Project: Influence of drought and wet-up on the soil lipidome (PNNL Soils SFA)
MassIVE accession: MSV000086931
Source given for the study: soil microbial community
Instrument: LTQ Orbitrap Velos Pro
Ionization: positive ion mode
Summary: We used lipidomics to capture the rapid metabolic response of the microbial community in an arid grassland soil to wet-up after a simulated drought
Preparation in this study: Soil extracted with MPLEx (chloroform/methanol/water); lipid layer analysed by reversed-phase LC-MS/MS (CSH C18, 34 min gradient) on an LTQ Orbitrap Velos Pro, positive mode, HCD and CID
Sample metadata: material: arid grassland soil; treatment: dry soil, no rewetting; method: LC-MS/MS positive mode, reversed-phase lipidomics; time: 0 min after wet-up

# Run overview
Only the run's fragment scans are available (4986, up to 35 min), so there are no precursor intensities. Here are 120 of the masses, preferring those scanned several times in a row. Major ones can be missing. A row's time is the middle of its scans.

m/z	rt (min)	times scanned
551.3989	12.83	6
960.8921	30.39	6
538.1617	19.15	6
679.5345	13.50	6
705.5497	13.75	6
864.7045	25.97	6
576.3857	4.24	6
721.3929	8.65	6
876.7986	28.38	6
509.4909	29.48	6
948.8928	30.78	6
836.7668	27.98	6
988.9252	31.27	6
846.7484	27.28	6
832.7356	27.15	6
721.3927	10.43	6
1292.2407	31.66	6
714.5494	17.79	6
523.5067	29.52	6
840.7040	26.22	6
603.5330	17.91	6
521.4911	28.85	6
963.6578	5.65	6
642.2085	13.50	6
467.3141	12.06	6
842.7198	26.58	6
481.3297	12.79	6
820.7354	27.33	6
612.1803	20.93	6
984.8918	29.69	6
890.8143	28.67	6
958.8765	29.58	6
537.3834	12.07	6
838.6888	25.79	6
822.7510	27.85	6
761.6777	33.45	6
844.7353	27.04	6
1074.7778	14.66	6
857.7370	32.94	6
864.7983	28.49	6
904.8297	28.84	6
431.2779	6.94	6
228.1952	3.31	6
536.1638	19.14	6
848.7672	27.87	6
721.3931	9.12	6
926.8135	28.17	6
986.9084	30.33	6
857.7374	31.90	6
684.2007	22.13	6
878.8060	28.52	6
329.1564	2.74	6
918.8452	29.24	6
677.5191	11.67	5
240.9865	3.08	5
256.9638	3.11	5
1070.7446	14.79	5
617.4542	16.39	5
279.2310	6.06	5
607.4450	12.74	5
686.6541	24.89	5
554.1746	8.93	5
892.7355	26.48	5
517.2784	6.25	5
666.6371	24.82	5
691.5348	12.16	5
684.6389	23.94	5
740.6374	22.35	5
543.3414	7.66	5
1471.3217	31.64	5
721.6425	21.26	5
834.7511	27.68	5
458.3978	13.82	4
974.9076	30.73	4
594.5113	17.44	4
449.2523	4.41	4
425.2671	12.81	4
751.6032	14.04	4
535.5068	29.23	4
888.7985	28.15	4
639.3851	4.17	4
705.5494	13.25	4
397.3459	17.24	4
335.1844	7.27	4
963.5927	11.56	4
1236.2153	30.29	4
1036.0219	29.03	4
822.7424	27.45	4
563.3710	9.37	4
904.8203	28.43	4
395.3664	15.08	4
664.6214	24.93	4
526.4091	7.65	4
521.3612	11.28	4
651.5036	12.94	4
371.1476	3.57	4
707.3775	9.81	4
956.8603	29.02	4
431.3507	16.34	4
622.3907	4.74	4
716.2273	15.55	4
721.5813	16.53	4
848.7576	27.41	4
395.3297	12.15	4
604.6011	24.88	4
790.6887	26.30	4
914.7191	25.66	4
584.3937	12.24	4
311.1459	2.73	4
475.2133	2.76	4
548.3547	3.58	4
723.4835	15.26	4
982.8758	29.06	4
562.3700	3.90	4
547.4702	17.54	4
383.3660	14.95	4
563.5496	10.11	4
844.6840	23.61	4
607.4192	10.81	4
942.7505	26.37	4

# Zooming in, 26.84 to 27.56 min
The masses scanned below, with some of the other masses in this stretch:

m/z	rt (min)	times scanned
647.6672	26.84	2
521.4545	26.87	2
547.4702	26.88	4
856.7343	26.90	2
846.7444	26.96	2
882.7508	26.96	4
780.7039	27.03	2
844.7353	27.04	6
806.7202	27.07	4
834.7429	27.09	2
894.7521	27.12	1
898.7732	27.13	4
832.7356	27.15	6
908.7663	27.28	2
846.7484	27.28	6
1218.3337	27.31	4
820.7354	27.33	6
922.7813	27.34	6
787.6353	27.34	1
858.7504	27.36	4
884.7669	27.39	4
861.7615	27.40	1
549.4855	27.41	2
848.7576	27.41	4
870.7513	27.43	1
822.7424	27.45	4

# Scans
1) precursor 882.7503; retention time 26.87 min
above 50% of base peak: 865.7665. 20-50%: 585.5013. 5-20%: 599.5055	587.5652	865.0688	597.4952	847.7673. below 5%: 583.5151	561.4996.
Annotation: Tentative composition C56H100NO6+. Much of the strong signal is not assigned to this ion.

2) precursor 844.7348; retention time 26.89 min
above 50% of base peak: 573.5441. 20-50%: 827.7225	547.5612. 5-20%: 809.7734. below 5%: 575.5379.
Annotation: Tentative composition C53H98NO6+. This scan alone may not settle the call. Estimated probability 0.69.
Annotated peaks: 573.5441 C35H73O5+

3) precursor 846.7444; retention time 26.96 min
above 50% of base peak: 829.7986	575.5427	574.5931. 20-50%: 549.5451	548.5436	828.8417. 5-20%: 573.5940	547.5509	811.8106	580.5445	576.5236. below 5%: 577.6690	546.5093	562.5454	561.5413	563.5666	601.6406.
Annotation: Tentative composition C53H98NO6+. What was isolated is the M+2 isotope of that ion.

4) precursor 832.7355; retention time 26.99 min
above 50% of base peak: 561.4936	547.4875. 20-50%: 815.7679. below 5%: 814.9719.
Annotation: Tentative composition C52H98NO6+. Estimated probability 0.72.

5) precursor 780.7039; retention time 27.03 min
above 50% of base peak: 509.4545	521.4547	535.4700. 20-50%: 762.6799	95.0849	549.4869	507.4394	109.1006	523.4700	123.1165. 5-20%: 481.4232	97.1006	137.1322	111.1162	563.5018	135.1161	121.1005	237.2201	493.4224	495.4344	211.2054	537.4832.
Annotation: Lipid: TG 45:1 (C48H90O6, [M+NH4]+).
Annotated peaks: 563.5018 C36H67O4+; 549.4869 C35H65O4+; 535.4700 C34H63O4+; 523.4700 C33H63O4+; 521.4547 C33H61O4+; 509.4545 C32H61O4+; 507.4394 C32H59O4+; 493.4224 C31H57O4+; 481.4232 C30H57O4+; 237.2201 C16H29O+; 211.2054 C14H27O+; 137.1322 C10H17+; 135.1161 C10H15+; 123.1165 C9H15+; 121.1005 C9H13+; 111.1162 C8H15+; 109.1006 C8H13+; 97.1006 C7H13+; 95.0849 C7H11+

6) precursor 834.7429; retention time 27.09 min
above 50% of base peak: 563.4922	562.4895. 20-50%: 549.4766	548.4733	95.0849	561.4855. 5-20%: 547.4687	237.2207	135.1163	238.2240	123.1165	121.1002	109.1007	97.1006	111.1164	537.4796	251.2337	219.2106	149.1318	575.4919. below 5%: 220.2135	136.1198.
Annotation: Fragments with one fitting formula: 149.1318 C11H17+, 135.1163 C10H15+, 123.1165 C9H15+, 121.1002 C9H13+, 111.1164 C8H15+, 109.1007 C8H13+, 97.1006 C7H13+, 95.0849 C7H11+.

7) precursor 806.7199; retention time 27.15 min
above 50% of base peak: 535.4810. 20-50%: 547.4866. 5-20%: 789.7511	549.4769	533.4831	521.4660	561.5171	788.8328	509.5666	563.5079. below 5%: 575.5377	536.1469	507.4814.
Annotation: The ion is C50H96NO6+.

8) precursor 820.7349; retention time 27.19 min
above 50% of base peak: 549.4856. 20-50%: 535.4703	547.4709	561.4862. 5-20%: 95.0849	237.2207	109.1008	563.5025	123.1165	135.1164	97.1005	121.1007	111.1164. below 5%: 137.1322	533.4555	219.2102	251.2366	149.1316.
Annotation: Lipid: TG 48:2 (C51H94O6, [M+NH4]+). Sum composition; the individual chains are not resolved.
Annotated peaks: 563.5025 C36H67O4+; 561.4862 C36H65O4+; 549.4856 C35H65O4+; 547.4709 C35H63O4+; 535.4703 C34H63O4+; 533.4555 C34H61O4+; 237.2207 C16H29O+; 137.1322 C10H17+; 135.1164 C10H15+; 123.1165 C9H15+; 121.1007 C9H13+; 111.1164 C8H15+; 109.1008 C8H13+; 97.1005 C7H13+; 95.0849 C7H11+

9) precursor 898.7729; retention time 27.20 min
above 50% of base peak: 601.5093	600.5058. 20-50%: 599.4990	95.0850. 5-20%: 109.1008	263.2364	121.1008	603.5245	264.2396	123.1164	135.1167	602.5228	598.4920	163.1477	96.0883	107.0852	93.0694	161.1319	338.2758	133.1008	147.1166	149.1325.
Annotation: The ion is C57H102NO6+. What was isolated is the M+2 isotope of that ion.

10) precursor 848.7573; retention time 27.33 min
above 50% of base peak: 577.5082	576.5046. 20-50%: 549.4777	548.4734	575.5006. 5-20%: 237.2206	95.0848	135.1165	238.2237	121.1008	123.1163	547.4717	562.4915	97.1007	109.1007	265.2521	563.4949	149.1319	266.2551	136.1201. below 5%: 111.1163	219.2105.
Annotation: Tentative composition C53H100NO6+. What was isolated is the M+2 isotope of that ion.

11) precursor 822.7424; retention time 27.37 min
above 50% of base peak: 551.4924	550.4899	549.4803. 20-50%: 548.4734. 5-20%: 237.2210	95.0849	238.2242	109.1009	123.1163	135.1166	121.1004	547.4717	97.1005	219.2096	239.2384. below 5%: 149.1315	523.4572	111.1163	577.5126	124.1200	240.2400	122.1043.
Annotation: Tentative composition C51H98NO6+. What was isolated is the M+2 isotope of that ion.

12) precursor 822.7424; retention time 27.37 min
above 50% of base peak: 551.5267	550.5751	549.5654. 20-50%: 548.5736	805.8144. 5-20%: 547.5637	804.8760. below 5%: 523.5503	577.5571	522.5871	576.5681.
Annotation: The ion is C51H98NO6+. What was isolated is the M+2 isotope of that ion.

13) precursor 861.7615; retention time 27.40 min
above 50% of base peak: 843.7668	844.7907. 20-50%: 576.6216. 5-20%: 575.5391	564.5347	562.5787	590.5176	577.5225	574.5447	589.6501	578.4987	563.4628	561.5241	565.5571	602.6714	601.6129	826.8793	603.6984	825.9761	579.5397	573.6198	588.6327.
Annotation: Tentative composition C53H101N2O6+. This ion alone may not settle the call.

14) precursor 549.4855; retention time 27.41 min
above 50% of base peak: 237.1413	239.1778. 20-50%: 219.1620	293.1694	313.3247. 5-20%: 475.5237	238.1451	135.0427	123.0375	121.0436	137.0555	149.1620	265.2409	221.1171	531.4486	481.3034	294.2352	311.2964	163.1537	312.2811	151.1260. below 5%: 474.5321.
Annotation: The ion is C35H65O4+. This scan alone may not settle the call.

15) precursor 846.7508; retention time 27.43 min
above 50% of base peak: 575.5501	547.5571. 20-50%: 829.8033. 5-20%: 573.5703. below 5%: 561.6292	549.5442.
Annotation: Tentative composition C53H100NO6+. This scan alone may not settle the call.

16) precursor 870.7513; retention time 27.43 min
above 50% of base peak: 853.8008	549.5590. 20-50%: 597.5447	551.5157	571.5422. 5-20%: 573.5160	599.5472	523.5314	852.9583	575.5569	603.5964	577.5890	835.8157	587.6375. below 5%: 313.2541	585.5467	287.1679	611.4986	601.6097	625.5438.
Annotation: The ion is C55H100NO6+. Estimated probability 0.91. Likely class: Glycerolipids.
Annotated peaks: 611.4986 C40H67O4+; 597.5447 C37H73O5+; 577.5890 C39H77O2+; 571.5422 C39H71O2+; 551.5157 C39H67O+; 549.5590 C37H73O2+

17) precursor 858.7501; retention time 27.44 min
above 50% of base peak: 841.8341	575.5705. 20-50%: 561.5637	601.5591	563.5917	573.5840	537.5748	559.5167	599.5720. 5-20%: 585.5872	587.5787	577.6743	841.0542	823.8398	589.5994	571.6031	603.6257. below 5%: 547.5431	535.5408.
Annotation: Tentative composition C54H100NO6+.

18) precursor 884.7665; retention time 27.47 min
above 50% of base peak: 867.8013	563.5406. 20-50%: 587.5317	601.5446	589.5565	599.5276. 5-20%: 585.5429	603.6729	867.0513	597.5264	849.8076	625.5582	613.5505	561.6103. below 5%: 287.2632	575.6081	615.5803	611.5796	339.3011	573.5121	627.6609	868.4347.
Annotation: Tentative composition C56H102NO6+.

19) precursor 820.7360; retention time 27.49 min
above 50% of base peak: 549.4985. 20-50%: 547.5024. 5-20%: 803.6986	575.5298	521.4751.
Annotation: The ion is C51H98NO6+. This scan alone may not settle the call.

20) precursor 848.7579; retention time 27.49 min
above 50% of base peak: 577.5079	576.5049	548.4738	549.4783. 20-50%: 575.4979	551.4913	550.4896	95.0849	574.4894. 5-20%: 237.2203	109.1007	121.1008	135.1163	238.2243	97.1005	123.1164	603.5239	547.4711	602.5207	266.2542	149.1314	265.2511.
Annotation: Tentative composition C53H100NO6+. What was isolated is the M+2 isotope of that ion.

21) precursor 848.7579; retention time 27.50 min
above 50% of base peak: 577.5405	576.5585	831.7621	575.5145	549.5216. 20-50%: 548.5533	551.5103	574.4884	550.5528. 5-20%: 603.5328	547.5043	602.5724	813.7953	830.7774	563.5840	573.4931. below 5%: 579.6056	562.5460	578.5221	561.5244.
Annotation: Tentative composition C53H100NO6+. What was isolated is the M+2 isotope of that ion.

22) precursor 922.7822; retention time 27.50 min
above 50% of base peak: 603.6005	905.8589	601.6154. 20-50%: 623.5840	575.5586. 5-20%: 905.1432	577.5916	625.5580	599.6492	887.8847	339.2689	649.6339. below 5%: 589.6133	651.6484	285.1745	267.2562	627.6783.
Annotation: Tentative composition C59H104NO6+.

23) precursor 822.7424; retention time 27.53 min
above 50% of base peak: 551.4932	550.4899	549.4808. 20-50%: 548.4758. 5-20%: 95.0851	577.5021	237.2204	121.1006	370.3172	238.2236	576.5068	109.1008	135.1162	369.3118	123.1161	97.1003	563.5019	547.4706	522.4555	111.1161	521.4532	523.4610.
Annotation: Tentative composition C51H98NO6+. What was isolated is the M+2 isotope of that ion.

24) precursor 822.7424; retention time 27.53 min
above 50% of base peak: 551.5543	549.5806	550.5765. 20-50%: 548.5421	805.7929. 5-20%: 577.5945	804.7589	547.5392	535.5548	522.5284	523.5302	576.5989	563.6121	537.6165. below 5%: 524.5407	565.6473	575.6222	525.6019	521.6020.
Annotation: The ion is C51H98NO6+. What was isolated is the M+2 isotope of that ion.

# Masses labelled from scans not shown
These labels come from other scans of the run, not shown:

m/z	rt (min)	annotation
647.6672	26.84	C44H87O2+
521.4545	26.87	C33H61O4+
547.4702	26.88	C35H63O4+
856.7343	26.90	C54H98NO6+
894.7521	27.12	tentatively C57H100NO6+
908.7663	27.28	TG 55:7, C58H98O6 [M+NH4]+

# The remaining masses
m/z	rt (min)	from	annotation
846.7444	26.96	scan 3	perhaps an isotope peak of C53H98NO6+
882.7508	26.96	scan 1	tentatively C56H100NO6+ (the spectrum may be mixed)
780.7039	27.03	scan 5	TG 45:1, C48H90O6 [M+NH4]+
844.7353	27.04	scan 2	tentatively C53H98NO6+
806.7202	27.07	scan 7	probably C50H96NO6+
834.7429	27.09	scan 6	unassigned
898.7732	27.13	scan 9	perhaps an isotope peak of C57H102NO6+
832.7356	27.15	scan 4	tentatively C52H98NO6+
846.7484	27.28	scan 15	tentatively C53H100NO6+
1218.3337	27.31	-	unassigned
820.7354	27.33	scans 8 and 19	TG 48:2, C51H94O6 [M+NH4]+
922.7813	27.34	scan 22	tentatively C59H104NO6+
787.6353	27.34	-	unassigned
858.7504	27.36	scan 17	tentatively C54H100NO6+
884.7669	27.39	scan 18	tentatively C56H102NO6+
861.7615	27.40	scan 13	tentatively C53H101N2O6+
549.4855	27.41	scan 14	probably C35H65O4+
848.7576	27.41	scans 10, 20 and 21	perhaps an isotope peak of C53H100NO6+
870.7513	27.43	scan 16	C55H100NO6+
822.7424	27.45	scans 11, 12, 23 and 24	perhaps an isotope peak of C51H98NO6+